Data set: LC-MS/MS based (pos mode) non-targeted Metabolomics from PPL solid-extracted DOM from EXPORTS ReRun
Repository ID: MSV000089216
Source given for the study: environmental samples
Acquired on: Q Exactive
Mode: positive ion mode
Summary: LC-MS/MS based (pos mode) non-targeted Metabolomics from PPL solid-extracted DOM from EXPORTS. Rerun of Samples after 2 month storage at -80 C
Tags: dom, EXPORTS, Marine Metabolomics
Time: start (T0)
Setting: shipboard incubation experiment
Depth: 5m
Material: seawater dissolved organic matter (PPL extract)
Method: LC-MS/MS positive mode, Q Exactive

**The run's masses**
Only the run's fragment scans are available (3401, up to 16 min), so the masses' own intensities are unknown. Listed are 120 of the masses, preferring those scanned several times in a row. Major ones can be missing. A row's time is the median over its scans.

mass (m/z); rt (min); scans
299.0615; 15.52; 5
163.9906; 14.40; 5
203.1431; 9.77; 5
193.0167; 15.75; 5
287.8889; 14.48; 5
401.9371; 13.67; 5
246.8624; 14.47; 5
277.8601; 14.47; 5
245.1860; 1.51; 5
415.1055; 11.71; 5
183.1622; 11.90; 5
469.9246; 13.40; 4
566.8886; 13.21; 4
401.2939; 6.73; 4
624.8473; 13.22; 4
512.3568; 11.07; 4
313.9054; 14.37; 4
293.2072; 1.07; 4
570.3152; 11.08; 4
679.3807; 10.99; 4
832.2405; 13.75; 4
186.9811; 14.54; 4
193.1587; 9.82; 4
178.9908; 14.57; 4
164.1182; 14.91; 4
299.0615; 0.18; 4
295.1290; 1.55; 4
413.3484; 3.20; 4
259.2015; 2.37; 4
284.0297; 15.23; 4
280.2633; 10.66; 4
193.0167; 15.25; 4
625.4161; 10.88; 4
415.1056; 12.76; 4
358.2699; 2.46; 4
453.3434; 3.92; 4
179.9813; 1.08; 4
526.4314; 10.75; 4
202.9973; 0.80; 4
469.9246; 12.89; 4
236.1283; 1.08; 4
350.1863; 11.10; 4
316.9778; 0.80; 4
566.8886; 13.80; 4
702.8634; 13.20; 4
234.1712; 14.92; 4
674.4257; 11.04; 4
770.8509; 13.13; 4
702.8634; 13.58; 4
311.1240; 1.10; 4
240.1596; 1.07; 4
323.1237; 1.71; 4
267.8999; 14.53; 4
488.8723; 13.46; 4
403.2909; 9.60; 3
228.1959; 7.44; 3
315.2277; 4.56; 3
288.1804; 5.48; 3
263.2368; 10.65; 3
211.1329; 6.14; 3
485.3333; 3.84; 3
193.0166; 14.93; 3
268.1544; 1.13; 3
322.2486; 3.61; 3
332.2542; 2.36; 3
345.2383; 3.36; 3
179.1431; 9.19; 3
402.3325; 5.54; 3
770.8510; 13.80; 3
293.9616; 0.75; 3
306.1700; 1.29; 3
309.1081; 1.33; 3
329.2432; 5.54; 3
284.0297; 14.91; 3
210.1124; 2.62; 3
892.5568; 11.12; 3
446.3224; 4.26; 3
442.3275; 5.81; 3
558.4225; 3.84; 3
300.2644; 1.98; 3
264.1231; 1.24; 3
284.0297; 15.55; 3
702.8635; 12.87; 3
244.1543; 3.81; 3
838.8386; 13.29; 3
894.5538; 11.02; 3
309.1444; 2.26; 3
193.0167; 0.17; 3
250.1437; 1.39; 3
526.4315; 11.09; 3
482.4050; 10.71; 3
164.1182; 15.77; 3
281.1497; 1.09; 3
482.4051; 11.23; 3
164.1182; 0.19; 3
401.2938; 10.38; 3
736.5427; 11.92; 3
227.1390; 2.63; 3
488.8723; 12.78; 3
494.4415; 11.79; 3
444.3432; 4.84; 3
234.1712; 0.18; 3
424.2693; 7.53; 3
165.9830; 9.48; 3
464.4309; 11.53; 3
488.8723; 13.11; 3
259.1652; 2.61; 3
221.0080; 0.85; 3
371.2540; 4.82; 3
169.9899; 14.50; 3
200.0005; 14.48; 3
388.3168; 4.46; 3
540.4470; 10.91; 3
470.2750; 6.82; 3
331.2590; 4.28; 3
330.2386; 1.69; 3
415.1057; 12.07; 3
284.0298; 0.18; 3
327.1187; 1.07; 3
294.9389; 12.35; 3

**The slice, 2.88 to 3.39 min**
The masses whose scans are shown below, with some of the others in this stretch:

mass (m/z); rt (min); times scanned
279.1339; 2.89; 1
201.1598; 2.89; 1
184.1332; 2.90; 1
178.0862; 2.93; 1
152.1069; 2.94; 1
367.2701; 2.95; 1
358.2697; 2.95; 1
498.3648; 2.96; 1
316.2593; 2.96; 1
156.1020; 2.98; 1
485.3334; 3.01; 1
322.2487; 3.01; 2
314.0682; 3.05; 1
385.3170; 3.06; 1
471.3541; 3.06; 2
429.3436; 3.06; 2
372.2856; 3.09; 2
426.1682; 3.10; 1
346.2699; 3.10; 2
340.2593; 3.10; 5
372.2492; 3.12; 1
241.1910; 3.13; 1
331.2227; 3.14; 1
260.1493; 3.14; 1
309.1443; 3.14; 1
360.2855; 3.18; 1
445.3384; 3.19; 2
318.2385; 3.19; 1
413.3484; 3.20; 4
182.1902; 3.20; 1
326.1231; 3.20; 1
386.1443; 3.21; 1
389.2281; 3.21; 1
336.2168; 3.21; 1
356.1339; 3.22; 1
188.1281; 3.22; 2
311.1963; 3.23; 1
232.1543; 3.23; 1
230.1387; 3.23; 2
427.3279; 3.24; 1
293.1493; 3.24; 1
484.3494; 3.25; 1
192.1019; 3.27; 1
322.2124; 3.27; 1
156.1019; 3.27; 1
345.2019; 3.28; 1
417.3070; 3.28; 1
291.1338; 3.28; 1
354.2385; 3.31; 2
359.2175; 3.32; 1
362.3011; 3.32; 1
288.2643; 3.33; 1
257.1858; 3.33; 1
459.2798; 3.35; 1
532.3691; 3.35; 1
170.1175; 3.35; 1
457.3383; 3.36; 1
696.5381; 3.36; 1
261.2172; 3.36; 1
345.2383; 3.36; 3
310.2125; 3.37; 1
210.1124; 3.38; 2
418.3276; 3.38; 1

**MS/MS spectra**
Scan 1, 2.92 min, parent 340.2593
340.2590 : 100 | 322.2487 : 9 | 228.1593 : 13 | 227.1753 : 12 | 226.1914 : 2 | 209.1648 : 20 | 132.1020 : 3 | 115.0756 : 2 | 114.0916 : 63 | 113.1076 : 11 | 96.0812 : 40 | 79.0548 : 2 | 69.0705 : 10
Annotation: The ion is C18H34N3O3+. Estimated probability 0.99.
Peak formulas, by exact mass: 340.2590 precursor; 322.2487 C18H32N3O2+ loss of H2O; 228.1593 C12H22NO3+; 227.1753 C12H23N2O2+; 209.1648 C12H21N2O+; 132.1020 C6H14NO2+; 114.0916 C6H12NO+; 113.1076 C6H13N2+; 96.0812 C6H10N+; 69.0705 C5H9+

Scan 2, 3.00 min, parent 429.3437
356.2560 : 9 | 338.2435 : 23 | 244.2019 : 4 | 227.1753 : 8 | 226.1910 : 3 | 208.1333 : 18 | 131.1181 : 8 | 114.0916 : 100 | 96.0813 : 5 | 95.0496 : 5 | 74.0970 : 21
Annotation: By mass alone: 131.1181 C6H15N2O+, 114.0916 C6H12NO+, 74.0970 C4H12N+. Ranked ion formulas (unconfirmed): C22H45N4O4+ 0.22.

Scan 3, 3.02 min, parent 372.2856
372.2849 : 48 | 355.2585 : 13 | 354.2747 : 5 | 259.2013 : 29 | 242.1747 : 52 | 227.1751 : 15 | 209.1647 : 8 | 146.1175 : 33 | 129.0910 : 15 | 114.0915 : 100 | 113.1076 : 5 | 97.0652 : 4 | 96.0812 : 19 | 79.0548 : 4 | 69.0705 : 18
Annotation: Ion C19H38N3O4+, likely [M+H]+ of C19H37N3O4; structure open. Estimated probability 1.00. Class: Fatty Acyls.
Possible structures for C19H37N3O4 [M+H]+ (probability): COC(=O)CCCCCNC(=O)CCCCCNC(=O)CCCCCN (in silico), p=0.17; none of these, p=0.83
Peak formulas, by exact mass: 372.2849 precursor; 227.1751 C12H23N2O2+; 209.1647 C12H21N2O+; 146.1175 C7H16NO2+; 129.0910 C7H13O2+; 114.0915 C6H12NO+; 113.1076 C6H13N2+; 97.0652 C6H9O+; 96.0812 C6H10N+; 79.0548 C6H7+; 69.0705 C5H9+

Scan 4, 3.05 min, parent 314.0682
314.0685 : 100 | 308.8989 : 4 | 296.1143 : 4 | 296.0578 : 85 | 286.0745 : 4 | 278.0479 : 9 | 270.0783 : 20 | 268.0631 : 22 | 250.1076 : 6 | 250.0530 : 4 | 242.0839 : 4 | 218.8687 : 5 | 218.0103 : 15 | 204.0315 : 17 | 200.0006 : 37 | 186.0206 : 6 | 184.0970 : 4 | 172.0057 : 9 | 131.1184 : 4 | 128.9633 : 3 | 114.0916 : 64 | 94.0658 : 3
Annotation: Probably not a sample metabolite as such: iron adduct ion, FeC13H19N2O2Na+. Estimated probability 0.72.

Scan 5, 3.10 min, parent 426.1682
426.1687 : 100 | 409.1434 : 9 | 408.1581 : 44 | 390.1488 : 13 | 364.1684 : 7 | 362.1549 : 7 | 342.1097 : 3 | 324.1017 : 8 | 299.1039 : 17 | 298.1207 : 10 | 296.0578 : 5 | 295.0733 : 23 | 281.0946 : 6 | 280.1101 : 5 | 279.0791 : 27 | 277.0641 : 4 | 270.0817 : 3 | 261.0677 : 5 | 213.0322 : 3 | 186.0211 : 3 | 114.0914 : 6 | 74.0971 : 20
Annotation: Level 4: C20H20FN7O3 | [M+H]+.
Peak formulas, by exact mass: 426.1687 precursor; 409.1434 C20H18FN6O3+ loss of NH3; 408.1581 C20H19FN7O2+ loss of H2O; 390.1488 C20H17FN7O+ loss of 2 H2O; 364.1684 C19H19FN7+ loss of CH2O3; 342.1097 C18H12N7O+; 324.1017 C15H11FN7O+; 299.1039 C17H11N6+; 296.0578 C14H7FN5O2+; 281.0946 C14H10FN6+; 280.1101 C13H15FN3O3+; 279.0791 C14H8FN6+; 261.0677 C13H10FN2O3+; 114.0914 C6H12NO+; 74.0971 C4H12N+

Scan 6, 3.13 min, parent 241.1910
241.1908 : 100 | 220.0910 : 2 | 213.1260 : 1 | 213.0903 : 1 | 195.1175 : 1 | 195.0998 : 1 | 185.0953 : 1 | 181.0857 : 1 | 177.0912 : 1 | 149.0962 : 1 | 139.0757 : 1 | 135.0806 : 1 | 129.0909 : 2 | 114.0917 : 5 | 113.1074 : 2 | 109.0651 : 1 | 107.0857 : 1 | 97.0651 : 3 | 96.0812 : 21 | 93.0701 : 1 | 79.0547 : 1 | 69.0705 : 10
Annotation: Ion formula probably C13H25N2O2+. Estimated probability 0.75.
Peak formulas, by exact mass: 241.1908 precursor; 149.0962 C10H13O+; 139.0757 C8H11O2+; 129.0909 C7H13O2+; 114.0917 C6H12NO+; 113.1074 C6H13N2+; 109.0651 C7H9O+; 107.0857 C8H11+; 97.0651 C6H9O+; 96.0812 C6H10N+; 93.0701 C7H9+; 79.0547 C6H7+; 69.0705 C5H9+

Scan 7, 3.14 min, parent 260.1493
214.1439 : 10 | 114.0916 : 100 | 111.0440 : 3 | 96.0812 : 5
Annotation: Ion C12H22NO5+, likely [M+H]+ of C12H21NO5; structure open. Estimated probability 0.97.
Possible structures for C12H21NO5 [M+H]+ (probability): 6-(5-carboxypentylamino)-6-oxohexanoic acid, O=C(O)CCCCCNC(=O)CCCCC(=O)O, p=0.46; 6-(6-aminohexanoyloxy)-6-oxohexanoic acid, NCCCCCC(=O)OC(=O)CCCCC(=O)O, p=0.07; none of these, p=0.47
Peak formulas, by exact mass: 214.1439 C11H20NO3+ loss of CH2O2; 114.0916 C6H12NO+; 96.0812 C6H10N+

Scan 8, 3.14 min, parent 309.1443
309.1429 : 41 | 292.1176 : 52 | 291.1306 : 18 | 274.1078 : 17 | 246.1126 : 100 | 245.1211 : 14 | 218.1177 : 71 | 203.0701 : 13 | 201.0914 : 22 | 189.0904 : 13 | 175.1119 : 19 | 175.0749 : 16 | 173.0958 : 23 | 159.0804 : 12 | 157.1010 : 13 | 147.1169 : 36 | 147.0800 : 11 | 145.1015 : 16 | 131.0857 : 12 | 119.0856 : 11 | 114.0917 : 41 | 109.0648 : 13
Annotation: The ion is C15H21N2O5+. Estimated probability 0.99.
Peak formulas, by exact mass: 309.1429 precursor; 274.1078 C15H16NO4+ loss of H2O + NH3; 246.1126 C14H16NO3+ loss of CH5NO2; 218.1177 C13H16NO2+ loss of C2H5NO3; 203.0701 C12H11O3+; 201.0914 C13H13O2+; 175.1119 C12H15O+; 175.0749 C11H11O2+; 173.0958 C12H13O+; 159.0804 C11H11O+; 157.1010 C12H13+; 147.1169 C11H15+; 147.0800 C10H11O+; 145.1015 C11H13+; 131.0857 C10H11+; 119.0856 C9H11+; 114.0917 C6H12NO+; 109.0648 C7H9O+

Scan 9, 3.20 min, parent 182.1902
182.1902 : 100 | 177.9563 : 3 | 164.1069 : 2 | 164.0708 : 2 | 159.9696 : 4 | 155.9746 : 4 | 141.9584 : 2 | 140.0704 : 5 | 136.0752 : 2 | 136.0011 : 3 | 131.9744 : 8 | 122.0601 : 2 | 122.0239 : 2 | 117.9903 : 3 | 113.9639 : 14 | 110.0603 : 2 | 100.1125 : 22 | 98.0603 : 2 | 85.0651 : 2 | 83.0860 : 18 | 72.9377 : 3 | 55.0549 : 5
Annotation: The ion is C12H24N+. This scan alone may not settle the call.

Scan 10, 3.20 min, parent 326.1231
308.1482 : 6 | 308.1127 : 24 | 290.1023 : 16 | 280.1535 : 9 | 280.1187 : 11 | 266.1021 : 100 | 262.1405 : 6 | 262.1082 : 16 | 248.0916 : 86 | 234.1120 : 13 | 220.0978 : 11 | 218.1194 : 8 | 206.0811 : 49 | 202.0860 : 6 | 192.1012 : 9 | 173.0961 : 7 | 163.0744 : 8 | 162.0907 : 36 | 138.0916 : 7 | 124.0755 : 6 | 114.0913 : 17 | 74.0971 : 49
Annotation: Ion C15H20NO7+, likely [M+H]+ of C15H19NO7; structure open. Estimated probability 0.84.
Peak formulas, by exact mass: 308.1127 C15H18NO6+ loss of H2O; 290.1023 C15H16NO5+ loss of 2 H2O; 280.1187 C14H18NO5+ loss of CH2O2; 266.1021 C13H16NO5+ loss of C2H4O2; 262.1082 C14H16NO4+ loss of CH2O2 + H2O; 248.0916 C13H14NO4+ loss of C2H6O3; 220.0978 C12H14NO3+; 206.0811 C11H12NO3+; 202.0860 C12H12NO2+; 173.0961 C12H13O+; 138.0916 C8H12NO+; 124.0755 C7H10NO+; 114.0913 C6H12NO+; 74.0971 C4H12N+

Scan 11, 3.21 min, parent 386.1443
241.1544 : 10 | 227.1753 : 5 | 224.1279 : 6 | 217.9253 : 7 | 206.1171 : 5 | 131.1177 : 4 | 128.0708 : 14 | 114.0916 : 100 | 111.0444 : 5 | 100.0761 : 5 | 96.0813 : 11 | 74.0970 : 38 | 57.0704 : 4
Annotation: Ion formula probably C17H24NO9+. This scan alone may not settle the call. Estimated probability 0.80.
Peak formulas, by exact mass: 224.1279 C12H18NO3+; 111.0444 C6H7O2+

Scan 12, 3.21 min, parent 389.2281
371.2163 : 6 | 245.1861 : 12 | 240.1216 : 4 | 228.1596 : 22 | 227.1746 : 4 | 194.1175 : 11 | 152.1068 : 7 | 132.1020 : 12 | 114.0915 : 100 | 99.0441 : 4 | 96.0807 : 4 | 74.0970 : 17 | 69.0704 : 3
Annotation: Ion C18H33N2O7+, likely [M+H]+ of C18H32N2O7; structure open. Estimated probability 0.90.
Peak formulas, by exact mass: 245.1861 C12H25N2O3+; 228.1596 C12H22NO3+; 194.1175 C11H16NO2+; 152.1068 C9H14NO+; 132.1020 C6H14NO2+; 114.0915 C6H12NO+; 74.0970 C4H12N+

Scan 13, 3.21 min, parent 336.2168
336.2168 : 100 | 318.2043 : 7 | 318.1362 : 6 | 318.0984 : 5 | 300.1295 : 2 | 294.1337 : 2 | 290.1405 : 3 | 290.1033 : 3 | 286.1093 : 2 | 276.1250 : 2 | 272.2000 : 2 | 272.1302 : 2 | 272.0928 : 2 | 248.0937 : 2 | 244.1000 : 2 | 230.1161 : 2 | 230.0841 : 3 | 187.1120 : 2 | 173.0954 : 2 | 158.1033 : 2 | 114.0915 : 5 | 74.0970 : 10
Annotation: Ion formula probably C19H30NO4+.

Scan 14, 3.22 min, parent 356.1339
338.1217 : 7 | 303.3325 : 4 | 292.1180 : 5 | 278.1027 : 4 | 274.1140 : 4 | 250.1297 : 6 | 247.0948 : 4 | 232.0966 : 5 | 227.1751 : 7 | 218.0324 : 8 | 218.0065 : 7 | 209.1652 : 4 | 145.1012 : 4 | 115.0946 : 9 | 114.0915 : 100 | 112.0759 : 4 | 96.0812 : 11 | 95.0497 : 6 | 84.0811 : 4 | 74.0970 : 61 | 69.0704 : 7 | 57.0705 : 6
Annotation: Ion formula probably C16H22NO8+. Estimated probability 0.51.
Peak formulas, by exact mass: 292.1180 C15H18NO5+ loss of CH2O2 + H2O; 232.0966 C13H14NO3+; 145.1012 C11H13+; 114.0915 C6H12NO+; 112.0759 C6H10NO+; 96.0812 C6H10N+; 95.0497 C6H7O+; 74.0970 C4H12N+; 69.0704 C5H9+; 57.0705 C4H9+

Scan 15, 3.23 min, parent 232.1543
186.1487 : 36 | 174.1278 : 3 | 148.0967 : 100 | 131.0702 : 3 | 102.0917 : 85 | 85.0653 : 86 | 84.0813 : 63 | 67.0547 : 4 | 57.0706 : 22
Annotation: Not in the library, but it fragments like Thr-C5:0 (CCCCC(=O)NC(C(=O)O)C(C)O) offset by +28.0313 = +C2H4. Formula C11H21NO4, [M+H]+. Treat the relationship as a lead only.
Peak formulas, by exact mass: 148.0967 C6H14NO3+ loss of C5H8O; 102.0917 C5H12NO+; 85.0653 C5H9O+; 84.0813 C5H10N+; 57.0706 C4H9+

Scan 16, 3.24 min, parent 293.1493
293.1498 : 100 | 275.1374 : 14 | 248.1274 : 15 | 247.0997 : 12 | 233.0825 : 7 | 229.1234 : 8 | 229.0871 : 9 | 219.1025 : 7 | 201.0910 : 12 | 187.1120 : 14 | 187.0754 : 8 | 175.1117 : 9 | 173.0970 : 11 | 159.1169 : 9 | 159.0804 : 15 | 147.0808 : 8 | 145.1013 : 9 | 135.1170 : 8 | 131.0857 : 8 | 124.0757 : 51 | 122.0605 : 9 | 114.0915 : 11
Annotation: Ion C15H21N2O4+, likely [M+H]+ of C15H20N2O4; structure open. Estimated probability 0.83.
Peak formulas, by exact mass: 293.1498 precursor; 229.0871 C14H13O3+; 219.1025 C13H15O3+ loss of C2H6N2O; 201.0910 C13H13O2+ loss of C2H8N2O2; 187.1120 C13H15O+; 187.0754 C12H11O2+; 175.1117 C12H15O+; 173.0970 C12H13O+; 159.1169 C12H15+; 159.0804 C11H11O+; 147.0808 C10H11O+; 145.1013 C11H13+; 135.1170 C10H15+; 131.0857 C10H11+; 124.0757 C7H10NO+; 122.0605 C7H8NO+; 114.0915 C6H12NO+

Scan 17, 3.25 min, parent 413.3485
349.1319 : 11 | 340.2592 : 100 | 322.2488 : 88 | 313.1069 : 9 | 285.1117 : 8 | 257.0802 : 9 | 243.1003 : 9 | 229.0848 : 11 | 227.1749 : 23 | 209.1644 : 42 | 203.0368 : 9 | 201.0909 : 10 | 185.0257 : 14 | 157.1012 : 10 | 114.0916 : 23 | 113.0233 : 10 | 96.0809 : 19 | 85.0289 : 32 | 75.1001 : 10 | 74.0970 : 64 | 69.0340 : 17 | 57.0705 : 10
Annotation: The ion is C22H45N4O3+. This scan alone may not settle the call.

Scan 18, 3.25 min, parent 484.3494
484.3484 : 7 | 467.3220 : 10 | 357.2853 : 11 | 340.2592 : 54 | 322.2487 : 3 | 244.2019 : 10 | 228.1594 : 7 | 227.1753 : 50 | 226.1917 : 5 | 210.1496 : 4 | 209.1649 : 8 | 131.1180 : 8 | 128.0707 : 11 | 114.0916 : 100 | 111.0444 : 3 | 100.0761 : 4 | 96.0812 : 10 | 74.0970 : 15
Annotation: Ion C24H46N5O5+, likely [M+H]+ of C24H45N5O5; structure open. Estimated probability 0.92.
Possible structures for C24H45N5O5 [M+H]+ (probability): NC(=O)CCCCCNC(=O)CCCCCNC(=O)CCCCCNC(=O)CCCCC(N)=O (in silico), p=0.19; none of these, p=0.81
Peak formulas, by exact mass: 484.3484 precursor; 340.2592 C18H34N3O3+; 244.2019 C12H26N3O2+; 228.1594 C12H22NO3+; 227.1753 C12H23N2O2+; 226.1917 C12H24N3O+; 209.1649 C12H21N2O+; 131.1180 C6H15N2O+; 128.0707 C6H10NO2+; 114.0916 C6H12NO+; 96.0812 C6H10N+; 74.0970 C4H12N+

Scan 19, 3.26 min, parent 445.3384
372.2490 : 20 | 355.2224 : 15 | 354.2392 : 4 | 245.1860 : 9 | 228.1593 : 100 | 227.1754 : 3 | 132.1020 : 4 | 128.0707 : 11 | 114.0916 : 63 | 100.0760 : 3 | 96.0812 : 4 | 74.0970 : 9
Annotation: By mass alone: 128.0707 C6H10NO2+, 114.0916 C6H12NO+, 74.0970 C4H12N+. Ranked ion formulas (unconfirmed): C22H45N4O5+ 0.17.

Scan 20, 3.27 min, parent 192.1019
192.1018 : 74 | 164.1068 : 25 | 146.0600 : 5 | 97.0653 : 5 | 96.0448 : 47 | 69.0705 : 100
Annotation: The ion is C11H14NO2+. Estimated probability 0.99.
Peak formulas, by exact mass: 192.1018 precursor; 164.1068 C10H14NO+ loss of CO; 146.0600 C9H8NO+ loss of C2H6O; 97.0653 C6H9O+ loss of C5H5NO; 96.0448 C5H6NO+ loss of C6H8O; 69.0705 C5H9+

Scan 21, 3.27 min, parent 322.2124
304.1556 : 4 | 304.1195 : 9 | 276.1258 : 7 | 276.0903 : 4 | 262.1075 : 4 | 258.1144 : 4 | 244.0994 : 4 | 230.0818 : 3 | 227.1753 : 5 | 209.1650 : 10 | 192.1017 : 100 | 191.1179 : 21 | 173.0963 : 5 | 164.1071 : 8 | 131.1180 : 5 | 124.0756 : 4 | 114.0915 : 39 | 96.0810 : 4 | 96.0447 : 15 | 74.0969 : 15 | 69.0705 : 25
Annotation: The ion is C17H28N3O3+. Estimated probability 0.98.
Peak formulas, by exact mass: 227.1753 C12H23N2O2+ loss of C5H5NO; 209.1650 C12H21N2O+; 192.1017 C11H14NO2+; 191.1179 C11H15N2O+; 173.0963 C12H13O+; 164.1071 C10H14NO+; 131.1180 C6H15N2O+; 114.0915 C6H12NO+; 96.0447 C5H6NO+; 74.0969 C4H12N+; 69.0705 C5H9+

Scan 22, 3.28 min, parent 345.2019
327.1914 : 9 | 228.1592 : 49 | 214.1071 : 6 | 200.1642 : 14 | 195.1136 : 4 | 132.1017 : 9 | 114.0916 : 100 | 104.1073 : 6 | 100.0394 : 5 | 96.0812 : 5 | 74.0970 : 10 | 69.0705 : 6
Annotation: Ion C16H29N2O6+, likely [M+H]+ of C16H28N2O6; structure open. Estimated probability 0.97.
Possible structures for C16H28N2O6 [M+H]+ (probability): O=C(O)CCCCCNC(=O)CCCCCNC(=O)CCC(=O)O (in silico), p=0.14; O=C(O)CCCCCNC(=O)CCC(=O)NCCCCCC(=O)O, p=0.13; none of these, p=0.73
Peak formulas, by exact mass: 327.1914 C16H27N2O5+ loss of H2O; 228.1592 C12H22NO3+; 214.1071 C10H16NO4+; 200.1642 C11H22NO2+; 132.1017 C6H14NO2+; 114.0916 C6H12NO+; 104.1073 C5H14NO+; 100.0394 C4H6NO2+; 96.0812 C6H10N+; 74.0970 C4H12N+; 69.0705 C5H9+

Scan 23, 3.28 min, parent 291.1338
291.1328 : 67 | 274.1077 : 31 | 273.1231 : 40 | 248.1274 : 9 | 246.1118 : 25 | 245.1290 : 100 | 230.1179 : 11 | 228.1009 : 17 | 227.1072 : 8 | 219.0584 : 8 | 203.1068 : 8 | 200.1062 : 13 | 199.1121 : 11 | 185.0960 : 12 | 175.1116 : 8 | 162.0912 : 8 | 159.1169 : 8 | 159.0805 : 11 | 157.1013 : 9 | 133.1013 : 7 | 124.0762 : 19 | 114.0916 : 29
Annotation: Losses from the precursor: NH3 to 274.1077, H2O to 273.1231, CH3NO to 246.1118, CH2O2 to 245.1290. By mass alone: 159.1169 C12H15+, 159.0805 C11H11O+, 157.1013 C12H13+, 133.1013 C10H13+, 124.0762 C7H10NO+, 114.0916 C6H12NO+.

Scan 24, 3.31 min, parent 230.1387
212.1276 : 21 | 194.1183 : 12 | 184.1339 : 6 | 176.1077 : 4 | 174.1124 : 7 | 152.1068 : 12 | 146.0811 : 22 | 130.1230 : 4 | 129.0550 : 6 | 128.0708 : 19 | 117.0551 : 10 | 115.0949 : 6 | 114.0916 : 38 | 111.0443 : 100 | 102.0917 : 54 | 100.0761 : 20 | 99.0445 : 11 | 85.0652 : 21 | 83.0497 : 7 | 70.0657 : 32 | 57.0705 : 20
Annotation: Ion C11H20NO4+, likely [M+H]+ of C11H19NO4; structure open. Estimated probability 0.85.
Peak formulas, by exact mass: 194.1183 C11H16NO2+ loss of 2 H2O; 184.1339 C10H18NO2+ loss of CH2O2; 176.1077 C11H14NO+ loss of 3 H2O; 174.1124 C8H16NO3+ loss of C3H4O; 152.1068 C9H14NO+ loss of C2H6O3; 146.0811 C6H12NO3+ loss of C5H8O; 129.0550 C6H9O3+; 128.0708 C6H10NO2+; 117.0551 C5H9O3+; 114.0916 C6H12NO+; 111.0443 C6H7O2+; 102.0917 C5H12NO+; 100.0761 C5H10NO+; 99.0445 C5H7O2+; 85.0652 C5H9O+; 83.0497 C5H7O+; 70.0657 C4H8N+; 57.0705 C4H9+

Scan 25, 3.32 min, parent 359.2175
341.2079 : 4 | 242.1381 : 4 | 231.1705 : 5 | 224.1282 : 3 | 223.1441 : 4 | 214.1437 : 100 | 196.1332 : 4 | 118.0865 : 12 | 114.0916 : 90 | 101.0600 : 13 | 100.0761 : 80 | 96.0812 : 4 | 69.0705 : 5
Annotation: Ion C17H31N2O6+, likely [M+H]+ of C17H30N2O6; structure open. Estimated probability 1.00. Class: Carboxylic acids and derivatives.
Possible structures for C17H30N2O6 [M+H]+ (probability): O=C(O)CCCCNC(=O)CCCCCNC(=O)CCCCC(=O)O (in silico), p=0.17; none of these, p=0.83
Peak formulas, by exact mass: 231.1705 C11H23N2O3+; 223.1441 C12H19N2O2+; 214.1437 C11H20NO3+; 118.0865 C5H12NO2+; 114.0916 C6H12NO+; 101.0600 C5H9O2+; 100.0761 C5H10NO+; 96.0812 C6H10N+; 69.0705 C5H9+

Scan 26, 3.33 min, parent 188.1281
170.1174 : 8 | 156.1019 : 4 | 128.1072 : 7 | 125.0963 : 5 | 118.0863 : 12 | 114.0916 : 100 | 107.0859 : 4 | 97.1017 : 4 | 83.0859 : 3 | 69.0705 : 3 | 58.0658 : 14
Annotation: The ion is C9H18NO3+. Estimated probability 1.00.
Peak formulas, by exact mass: 170.1174 C9H16NO2+ loss of H2O; 156.1019 C8H14NO2+ loss of CH4O; 128.1072 C7H14NO+ loss of C2H4O2; 125.0963 C8H13O+ loss of CH5NO2; 118.0863 C5H12NO2+ loss of C4H6O; 114.0916 C6H12NO+ loss of C3H6O2; 58.0658 C3H8N+

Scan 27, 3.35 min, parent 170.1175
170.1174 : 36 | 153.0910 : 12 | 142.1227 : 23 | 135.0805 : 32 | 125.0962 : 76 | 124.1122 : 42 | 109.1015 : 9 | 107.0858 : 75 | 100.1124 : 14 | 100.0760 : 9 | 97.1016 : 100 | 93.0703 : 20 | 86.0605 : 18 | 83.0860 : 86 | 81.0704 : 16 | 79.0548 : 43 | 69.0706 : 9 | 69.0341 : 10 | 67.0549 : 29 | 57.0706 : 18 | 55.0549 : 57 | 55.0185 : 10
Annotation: Level 3: related to the [M+H-H2O]+ ion of Azelaic acid, O=C(O)CCCCCCCC(=O)O, with +HN -O (-0.9840 Da). Ion formula C9H16NO2+. The scaffold is a hypothesis.
Peak formulas, by exact mass: 170.1174 precursor; 135.0805 C9H11O+ loss of H2O + NH3; 125.0962 C8H13O+ loss of CH3NO; 124.1122 C8H14N+ loss of CH2O2; 107.0858 C8H11+ loss of CH5NO2; 100.1124 C6H14N+ loss of C3H2O2; 97.1016 C7H13+ loss of C2H3NO2; 93.0703 C7H9+ loss of C2H7NO2; 86.0605 C4H8NO+ loss of C5H8O; 83.0860 C6H11+ loss of C3H5NO2; 81.0704 C6H9+ loss of C3H7NO2; 79.0548 C6H7+ loss of C3H9NO2; 69.0706 C5H9+; 69.0341 C4H5O+; 67.0549 C5H7+; 55.0549 C4H7+; 55.0185 C3H3O+

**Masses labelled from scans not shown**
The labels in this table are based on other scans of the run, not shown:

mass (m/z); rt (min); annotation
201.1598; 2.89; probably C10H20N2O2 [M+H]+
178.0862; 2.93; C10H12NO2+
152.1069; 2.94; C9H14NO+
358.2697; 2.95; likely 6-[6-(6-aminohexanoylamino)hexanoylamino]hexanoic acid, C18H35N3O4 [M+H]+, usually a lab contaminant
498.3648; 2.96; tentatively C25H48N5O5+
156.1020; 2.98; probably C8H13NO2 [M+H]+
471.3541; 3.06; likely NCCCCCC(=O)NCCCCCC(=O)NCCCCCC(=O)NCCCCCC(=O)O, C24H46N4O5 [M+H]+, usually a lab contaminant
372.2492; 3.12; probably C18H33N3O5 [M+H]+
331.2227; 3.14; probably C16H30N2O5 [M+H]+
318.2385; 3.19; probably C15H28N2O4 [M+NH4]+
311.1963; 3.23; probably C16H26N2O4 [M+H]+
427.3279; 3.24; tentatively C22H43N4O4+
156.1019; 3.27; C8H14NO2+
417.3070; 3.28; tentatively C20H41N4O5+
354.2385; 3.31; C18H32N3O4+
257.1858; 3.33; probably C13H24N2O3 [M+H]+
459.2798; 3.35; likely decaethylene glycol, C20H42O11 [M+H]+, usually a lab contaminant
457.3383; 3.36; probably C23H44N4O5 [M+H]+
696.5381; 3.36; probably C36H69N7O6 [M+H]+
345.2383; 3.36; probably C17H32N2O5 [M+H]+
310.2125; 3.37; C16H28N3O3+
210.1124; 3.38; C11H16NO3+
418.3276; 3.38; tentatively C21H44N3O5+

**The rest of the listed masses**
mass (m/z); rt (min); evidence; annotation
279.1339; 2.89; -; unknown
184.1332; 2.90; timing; probably [M+H-NH3]+ of the molecule that gives 201.1598 (C10H20N2O2)
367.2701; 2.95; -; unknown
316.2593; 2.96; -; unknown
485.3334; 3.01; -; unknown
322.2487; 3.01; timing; probably [M+H-2H2O]+ of the molecule that gives 358.2697 (C18H35N3O4), usually a lab contaminant
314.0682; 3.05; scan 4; probably an iron adduct ion
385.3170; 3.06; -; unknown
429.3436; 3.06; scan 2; unknown
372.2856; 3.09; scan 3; probably C19H37N3O4 [M+H]+
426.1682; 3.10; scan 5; probably C20H20FN7O3 [M+H]+
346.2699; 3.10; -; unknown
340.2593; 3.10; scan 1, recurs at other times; C18H34N3O3+ (perhaps background, or a peak's tail)
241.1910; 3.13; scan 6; tentatively C13H25N2O2+
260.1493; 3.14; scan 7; probably C12H21NO5 [M+H]+
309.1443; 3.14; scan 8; C15H21N2O5+
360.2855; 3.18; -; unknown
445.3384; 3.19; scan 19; unknown
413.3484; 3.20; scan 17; probably C22H45N4O3+
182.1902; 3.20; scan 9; probably C12H24N+
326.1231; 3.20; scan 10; probably C15H19NO7 [M+H]+
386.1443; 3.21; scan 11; tentatively C17H24NO9+
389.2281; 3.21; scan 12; probably C18H32N2O7 [M+H]+
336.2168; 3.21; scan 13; tentatively C19H30NO4+
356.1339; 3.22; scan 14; tentatively C16H22NO8+
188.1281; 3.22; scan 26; C9H18NO3+
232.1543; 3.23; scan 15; probably C11H21NO4 [M+H]+
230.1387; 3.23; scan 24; probably C11H19NO4 [M+H]+
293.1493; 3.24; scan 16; probably C15H20N2O4 [M+H]+
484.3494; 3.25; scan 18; probably C24H45N5O5 [M+H]+
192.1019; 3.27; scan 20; C11H14NO2+
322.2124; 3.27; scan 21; C17H28N3O3+
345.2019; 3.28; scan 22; probably C16H28N2O6 [M+H]+
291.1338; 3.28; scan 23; unknown
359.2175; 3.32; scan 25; probably C17H30N2O6 [M+H]+
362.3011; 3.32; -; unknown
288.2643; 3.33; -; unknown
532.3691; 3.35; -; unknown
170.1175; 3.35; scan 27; C9H16NO2+
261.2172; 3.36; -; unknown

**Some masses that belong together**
- At 2.89 min, 2 masses probably come from one molecule, C10H20N2O2: 201.1598 [M+H]+ and 184.1332 [M+H-NH3]+.
- At 2.95 min, 2 masses probably come from one molecule, likely 6-[6-(6-aminohexanoylamino)hexanoylamino]hexanoic acid (C18H35N3O4), usually a lab contaminant: 358.2697 [M+H]+ and 322.2487 [M+H-2H2O]+.